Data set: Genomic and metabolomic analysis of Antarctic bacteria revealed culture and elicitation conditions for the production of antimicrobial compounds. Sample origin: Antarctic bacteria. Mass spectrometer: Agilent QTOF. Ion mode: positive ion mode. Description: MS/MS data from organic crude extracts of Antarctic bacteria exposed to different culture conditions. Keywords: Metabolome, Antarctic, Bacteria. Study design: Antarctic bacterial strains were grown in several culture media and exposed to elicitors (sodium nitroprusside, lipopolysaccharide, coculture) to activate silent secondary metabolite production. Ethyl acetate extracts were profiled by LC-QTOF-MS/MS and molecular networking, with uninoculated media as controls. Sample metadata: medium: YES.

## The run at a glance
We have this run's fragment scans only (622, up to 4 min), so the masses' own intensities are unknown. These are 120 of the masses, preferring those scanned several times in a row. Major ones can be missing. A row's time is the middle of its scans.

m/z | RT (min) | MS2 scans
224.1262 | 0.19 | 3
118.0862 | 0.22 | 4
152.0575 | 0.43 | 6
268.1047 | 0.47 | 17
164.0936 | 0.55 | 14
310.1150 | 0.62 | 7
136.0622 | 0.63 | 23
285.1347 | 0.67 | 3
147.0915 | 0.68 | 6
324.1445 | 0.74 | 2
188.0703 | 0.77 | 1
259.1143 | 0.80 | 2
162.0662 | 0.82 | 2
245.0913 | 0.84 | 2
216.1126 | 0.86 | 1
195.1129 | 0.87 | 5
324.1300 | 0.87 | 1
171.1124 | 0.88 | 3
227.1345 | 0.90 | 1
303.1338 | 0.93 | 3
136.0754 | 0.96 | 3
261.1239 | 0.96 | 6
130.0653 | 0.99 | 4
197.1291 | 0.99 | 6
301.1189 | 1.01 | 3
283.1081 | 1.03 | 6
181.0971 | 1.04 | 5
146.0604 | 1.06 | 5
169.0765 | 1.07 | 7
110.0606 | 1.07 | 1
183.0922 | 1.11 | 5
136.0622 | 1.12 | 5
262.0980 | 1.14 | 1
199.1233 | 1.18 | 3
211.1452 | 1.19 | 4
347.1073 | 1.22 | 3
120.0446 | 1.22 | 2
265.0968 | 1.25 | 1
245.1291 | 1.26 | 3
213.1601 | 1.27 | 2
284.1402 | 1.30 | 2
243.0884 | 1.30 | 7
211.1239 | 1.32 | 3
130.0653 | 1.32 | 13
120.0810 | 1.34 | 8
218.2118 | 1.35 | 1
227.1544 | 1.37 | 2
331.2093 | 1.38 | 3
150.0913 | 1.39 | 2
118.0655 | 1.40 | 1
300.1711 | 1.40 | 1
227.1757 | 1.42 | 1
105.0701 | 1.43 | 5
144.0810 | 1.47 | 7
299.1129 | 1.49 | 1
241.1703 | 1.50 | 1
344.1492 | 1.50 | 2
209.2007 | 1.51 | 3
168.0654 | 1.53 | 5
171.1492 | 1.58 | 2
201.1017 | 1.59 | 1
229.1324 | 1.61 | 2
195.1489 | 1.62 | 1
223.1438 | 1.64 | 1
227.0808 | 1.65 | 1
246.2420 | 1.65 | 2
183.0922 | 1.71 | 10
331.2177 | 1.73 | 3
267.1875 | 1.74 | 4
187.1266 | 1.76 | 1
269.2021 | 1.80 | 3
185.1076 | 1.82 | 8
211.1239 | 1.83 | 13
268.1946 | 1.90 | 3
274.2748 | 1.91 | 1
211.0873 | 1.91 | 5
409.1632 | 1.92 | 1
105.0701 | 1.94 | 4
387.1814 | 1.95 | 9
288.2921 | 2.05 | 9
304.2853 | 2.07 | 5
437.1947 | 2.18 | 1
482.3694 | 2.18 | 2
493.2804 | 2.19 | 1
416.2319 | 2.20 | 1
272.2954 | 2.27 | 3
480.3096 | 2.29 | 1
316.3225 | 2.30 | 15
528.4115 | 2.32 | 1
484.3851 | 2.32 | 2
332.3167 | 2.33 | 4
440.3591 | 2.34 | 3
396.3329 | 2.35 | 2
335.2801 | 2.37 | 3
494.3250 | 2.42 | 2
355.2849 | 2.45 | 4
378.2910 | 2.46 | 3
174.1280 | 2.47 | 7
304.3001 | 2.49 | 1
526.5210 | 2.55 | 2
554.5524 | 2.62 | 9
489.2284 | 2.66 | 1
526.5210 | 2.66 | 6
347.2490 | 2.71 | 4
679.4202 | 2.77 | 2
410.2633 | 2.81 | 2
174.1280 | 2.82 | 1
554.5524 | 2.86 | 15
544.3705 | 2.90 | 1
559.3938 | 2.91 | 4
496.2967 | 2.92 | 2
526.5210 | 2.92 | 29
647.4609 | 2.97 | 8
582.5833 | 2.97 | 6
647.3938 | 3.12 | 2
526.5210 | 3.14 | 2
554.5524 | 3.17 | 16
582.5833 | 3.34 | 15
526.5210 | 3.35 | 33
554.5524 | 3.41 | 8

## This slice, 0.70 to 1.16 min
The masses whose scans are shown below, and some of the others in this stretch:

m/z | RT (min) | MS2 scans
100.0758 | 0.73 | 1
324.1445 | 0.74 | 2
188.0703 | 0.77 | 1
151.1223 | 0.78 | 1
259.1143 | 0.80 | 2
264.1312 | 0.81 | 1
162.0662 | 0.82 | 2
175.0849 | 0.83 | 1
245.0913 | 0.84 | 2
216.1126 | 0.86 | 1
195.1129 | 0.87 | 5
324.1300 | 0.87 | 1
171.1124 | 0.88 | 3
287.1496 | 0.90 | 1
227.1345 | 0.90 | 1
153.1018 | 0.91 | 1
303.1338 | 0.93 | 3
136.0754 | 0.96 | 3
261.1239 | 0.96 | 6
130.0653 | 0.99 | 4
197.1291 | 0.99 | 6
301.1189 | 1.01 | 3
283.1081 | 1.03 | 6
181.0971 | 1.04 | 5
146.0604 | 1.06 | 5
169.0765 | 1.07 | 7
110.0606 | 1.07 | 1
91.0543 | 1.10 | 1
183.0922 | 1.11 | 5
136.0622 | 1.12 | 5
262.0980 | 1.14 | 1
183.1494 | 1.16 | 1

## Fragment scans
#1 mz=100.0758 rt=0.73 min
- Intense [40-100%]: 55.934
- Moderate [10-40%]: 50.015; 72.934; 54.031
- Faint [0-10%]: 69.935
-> Tentative composition C5H10NO+. Much of the strong signal is not assigned to this ion.

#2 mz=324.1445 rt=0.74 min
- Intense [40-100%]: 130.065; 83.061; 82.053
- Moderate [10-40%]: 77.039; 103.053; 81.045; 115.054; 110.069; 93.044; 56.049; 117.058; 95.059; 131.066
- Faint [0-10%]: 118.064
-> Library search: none. Formula candidates: C17H18N5O2+, score 0.32. Small ions: 83.061 C4H7N2+, 77.039 C6H5+, 56.049 C3H6N+.

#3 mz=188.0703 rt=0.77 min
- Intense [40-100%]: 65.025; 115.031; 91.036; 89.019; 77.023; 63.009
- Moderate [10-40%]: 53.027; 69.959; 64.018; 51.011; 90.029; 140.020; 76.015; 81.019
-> The ion is C11H10NO2+. A better scan would help confirm this. Much of the strong signal is not assigned to this ion.

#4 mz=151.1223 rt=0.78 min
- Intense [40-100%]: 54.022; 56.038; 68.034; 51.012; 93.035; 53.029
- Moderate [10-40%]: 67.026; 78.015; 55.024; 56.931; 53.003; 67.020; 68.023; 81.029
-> The ion is C9H15N2+. A better scan would help confirm this. Much of the strong signal is not assigned to this ion.

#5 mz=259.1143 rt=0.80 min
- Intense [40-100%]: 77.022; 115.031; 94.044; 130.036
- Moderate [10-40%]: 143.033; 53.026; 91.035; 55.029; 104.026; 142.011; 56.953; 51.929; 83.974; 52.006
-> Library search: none. No formula scored well. Small ions: 77.022 C2H5O3+, 55.029 C2H3N2+.

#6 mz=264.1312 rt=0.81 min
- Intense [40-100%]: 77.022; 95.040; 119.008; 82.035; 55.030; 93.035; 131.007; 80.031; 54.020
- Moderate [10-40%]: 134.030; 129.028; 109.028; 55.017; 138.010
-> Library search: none. No formula scored well. Small ions: 77.022 C2H5O3+, 55.030 C2H3N2+, 55.017 C3H3O+.

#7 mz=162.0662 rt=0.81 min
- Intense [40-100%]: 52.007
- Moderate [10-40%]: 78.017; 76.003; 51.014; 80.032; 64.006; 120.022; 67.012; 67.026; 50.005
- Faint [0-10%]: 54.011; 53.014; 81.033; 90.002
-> Tentative composition C8H8N3O+. A better scan would help confirm this. Much of the strong signal is not assigned to this ion.

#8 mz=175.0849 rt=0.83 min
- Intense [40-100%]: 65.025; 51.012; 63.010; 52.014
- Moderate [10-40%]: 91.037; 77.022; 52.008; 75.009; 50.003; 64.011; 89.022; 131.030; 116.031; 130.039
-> The ion is C10H11N2O+. A better scan would help confirm this. Much of the strong signal is not assigned to this ion.

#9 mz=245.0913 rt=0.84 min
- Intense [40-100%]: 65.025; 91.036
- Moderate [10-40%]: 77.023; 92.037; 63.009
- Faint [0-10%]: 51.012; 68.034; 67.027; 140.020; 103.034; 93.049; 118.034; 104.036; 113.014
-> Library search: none. No formula scored well. Small ions: 77.023 C2H5O3+, 67.027 C3H3N2+.

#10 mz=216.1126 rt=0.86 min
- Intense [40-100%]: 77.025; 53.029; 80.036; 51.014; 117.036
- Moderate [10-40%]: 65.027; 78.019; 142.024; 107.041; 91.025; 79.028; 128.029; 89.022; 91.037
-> Tentative composition C12H14N3O+. A better scan would help confirm this. Much of the strong signal is not assigned to this ion.

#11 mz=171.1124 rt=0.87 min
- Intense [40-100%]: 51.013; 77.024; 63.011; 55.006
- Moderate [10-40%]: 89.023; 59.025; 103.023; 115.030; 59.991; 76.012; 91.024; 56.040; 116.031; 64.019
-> Tentative composition C8H15N2O2+. A better scan would help confirm this. Much of the strong signal is not assigned to this ion.

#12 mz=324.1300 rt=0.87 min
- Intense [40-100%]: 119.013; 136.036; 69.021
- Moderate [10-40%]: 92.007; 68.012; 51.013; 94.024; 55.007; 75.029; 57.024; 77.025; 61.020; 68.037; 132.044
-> Ion C13H18N5O5+, likely [M+H]+ of C13H17N5O5; structure open. A better scan would help confirm this. Confidence 0.91.
Peak formulas, by exact mass: m/z 68.012 C3H2NO+; m/z 132.044 C8H6NO+

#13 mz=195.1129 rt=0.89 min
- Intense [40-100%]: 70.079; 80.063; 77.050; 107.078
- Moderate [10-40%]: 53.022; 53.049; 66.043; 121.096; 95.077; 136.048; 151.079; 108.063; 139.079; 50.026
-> Tentative composition C10H15N2O2+. A better scan would help confirm this. Much of the strong signal is not assigned to this ion.

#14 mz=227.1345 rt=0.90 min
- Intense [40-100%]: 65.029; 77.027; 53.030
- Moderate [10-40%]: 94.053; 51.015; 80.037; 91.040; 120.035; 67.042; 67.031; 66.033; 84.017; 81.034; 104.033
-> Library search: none. No formula scored well. Small ions: 104.033 C3H6NO3+.

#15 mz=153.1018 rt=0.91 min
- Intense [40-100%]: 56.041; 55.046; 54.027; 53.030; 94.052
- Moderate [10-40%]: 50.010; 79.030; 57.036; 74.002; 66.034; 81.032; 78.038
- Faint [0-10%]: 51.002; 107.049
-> Tentative composition C8H13N2O+. A better scan would help confirm this. Much of the strong signal is not assigned to this ion.

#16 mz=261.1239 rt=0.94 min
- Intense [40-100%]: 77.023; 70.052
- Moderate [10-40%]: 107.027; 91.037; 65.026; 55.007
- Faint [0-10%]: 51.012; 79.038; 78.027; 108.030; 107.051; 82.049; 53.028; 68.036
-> [M+H]+ of C14H16N2O3; probably cyclo(tyrosyl-prolyl), O=C1NC(Cc2ccc(O)cc2)C(=O)N2CCCC12 or a near isomer. A better scan would help confirm this. Confidence 0.85.
Peak formulas, by exact mass: m/z 77.023 C2H5O3+; m/z 79.038 C2H7O3+

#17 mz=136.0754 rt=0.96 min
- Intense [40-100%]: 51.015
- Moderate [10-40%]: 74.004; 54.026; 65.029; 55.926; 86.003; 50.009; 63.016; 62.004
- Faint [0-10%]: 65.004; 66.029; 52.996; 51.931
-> Tentative composition C8H10NO+. A better scan would help confirm this. Much of the strong signal is not assigned to this ion.

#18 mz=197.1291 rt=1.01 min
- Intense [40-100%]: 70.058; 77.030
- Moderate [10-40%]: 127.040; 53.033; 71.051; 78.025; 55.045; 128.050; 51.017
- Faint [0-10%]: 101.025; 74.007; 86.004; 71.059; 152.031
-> Tentative composition C10H17N2O2+. A better scan would help confirm this. Much of the strong signal is not assigned to this ion.

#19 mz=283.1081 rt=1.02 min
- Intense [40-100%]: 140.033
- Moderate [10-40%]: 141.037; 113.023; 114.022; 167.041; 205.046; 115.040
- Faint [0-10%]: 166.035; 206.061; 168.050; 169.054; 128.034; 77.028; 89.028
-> Ion C16H15N2O3+, likely [M+H]+ of C16H14N2O3; structure open. A better scan would help confirm this. Confidence 0.90.
Peak formulas, by exact mass: m/z 113.023 C5H5O3+; m/z 115.040 C5H7O3+; m/z 128.034 C5H6NO3+; m/z 140.033 C6H6NO3+; m/z 206.061 C14H8NO+

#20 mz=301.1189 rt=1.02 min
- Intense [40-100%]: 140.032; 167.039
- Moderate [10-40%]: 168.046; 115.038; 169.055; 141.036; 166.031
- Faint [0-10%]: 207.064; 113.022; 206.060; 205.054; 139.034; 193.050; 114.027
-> The ion is C16H17N2O4+. A better scan would help confirm this. Much of the strong signal is not assigned to this ion.

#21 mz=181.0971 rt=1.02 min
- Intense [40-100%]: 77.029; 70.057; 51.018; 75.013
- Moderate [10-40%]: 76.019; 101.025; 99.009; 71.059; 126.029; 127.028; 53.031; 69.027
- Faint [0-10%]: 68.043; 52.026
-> Tentative composition C9H13N2O2+. A better scan would help confirm this. Much of the strong signal is not assigned to this ion.

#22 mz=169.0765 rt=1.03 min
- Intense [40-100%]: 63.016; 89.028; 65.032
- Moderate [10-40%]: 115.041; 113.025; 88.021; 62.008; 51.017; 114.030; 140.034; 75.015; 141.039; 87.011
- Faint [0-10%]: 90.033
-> The ion is C11H9N2+. A better scan would help confirm this. Much of the strong signal is not assigned to this ion.

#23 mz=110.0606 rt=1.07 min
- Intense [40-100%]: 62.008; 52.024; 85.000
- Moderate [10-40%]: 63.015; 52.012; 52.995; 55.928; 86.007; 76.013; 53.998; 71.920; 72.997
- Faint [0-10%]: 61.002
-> Tentative composition C6H8NO+. A better scan would help confirm this. Much of the strong signal is not assigned to this ion.

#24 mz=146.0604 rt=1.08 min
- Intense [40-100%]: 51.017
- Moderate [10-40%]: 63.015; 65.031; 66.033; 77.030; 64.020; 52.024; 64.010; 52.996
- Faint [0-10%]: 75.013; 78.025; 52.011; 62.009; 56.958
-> The ion is C9H8NO+. Much of the strong signal is not assigned to this ion.

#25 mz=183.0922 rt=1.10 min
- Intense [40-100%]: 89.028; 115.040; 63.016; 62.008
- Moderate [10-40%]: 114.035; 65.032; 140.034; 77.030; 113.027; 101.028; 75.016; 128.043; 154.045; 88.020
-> Tentative composition C12H11N2+. A better scan would help confirm this. Much of the strong signal is not assigned to this ion.

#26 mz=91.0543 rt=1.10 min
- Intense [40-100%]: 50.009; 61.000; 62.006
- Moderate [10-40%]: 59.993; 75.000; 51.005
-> Tentative composition C7H7+. A better scan would help confirm this. Much of the strong signal is not assigned to this ion.

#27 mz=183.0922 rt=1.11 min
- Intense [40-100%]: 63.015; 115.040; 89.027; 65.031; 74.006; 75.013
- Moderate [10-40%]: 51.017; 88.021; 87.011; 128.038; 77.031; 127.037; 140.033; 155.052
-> Tentative composition C12H11N2+. A better scan would help confirm this. Much of the strong signal is not assigned to this ion.

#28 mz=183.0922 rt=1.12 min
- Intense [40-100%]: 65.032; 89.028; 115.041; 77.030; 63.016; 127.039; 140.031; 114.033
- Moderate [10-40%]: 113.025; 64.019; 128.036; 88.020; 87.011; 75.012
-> Tentative composition C12H11N2+. A better scan would help confirm this. Much of the strong signal is not assigned to this ion.

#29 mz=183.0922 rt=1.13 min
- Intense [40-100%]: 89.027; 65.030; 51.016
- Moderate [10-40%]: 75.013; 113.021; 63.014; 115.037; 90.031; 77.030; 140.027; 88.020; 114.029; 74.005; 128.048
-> Tentative composition C12H11N2+. A better scan would help confirm this. Much of the strong signal is not assigned to this ion.

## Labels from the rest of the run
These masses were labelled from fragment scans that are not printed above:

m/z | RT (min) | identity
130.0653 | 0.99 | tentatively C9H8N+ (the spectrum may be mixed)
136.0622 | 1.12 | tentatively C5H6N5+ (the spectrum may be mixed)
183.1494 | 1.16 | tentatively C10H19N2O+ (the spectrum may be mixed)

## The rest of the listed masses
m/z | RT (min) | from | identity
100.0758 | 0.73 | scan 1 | tentatively C5H10NO+ (the spectrum may be mixed)
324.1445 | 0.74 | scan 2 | unknown
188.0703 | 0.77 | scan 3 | probably C11H10NO2+ (the spectrum may be mixed)
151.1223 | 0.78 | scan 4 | probably C9H15N2+ (the spectrum may be mixed)
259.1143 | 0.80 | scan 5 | unknown
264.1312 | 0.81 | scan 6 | unknown
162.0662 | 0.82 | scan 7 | tentatively C8H8N3O+ (the spectrum may be mixed)
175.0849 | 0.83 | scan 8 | probably C10H11N2O+ (the spectrum may be mixed)
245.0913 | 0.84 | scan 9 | unknown
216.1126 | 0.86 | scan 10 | tentatively C12H14N3O+ (the spectrum may be mixed)
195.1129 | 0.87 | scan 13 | tentatively C10H15N2O2+ (the spectrum may be mixed)
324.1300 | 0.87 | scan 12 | probably C13H17N5O5 [M+H]+
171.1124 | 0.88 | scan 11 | tentatively C8H15N2O2+ (the spectrum may be mixed)
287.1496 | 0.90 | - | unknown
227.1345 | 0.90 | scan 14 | unknown
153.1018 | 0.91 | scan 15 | tentatively C8H13N2O+ (the spectrum may be mixed)
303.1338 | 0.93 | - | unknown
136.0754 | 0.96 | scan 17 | tentatively C8H10NO+ (the spectrum may be mixed)
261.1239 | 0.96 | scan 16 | likely cyclo(tyrosyl-prolyl) or an isomer, C14H16N2O3 [M+H]+
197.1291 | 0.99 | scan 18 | tentatively C10H17N2O2+ (the spectrum may be mixed)
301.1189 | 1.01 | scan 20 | probably C16H17N2O4+ (the spectrum may be mixed)
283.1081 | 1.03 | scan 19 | probably C16H14N2O3 [M+H]+
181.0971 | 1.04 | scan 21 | tentatively C9H13N2O2+ (the spectrum may be mixed)
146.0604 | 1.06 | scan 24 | probably C9H8NO+ (the spectrum may be mixed)
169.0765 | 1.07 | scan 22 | probably C11H9N2+ (the spectrum may be mixed)
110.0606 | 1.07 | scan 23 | tentatively C6H8NO+ (the spectrum may be mixed)
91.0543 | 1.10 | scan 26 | tentatively C7H7+ (the spectrum may be mixed)
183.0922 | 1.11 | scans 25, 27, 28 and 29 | tentatively C12H11N2+ (the spectrum may be mixed)
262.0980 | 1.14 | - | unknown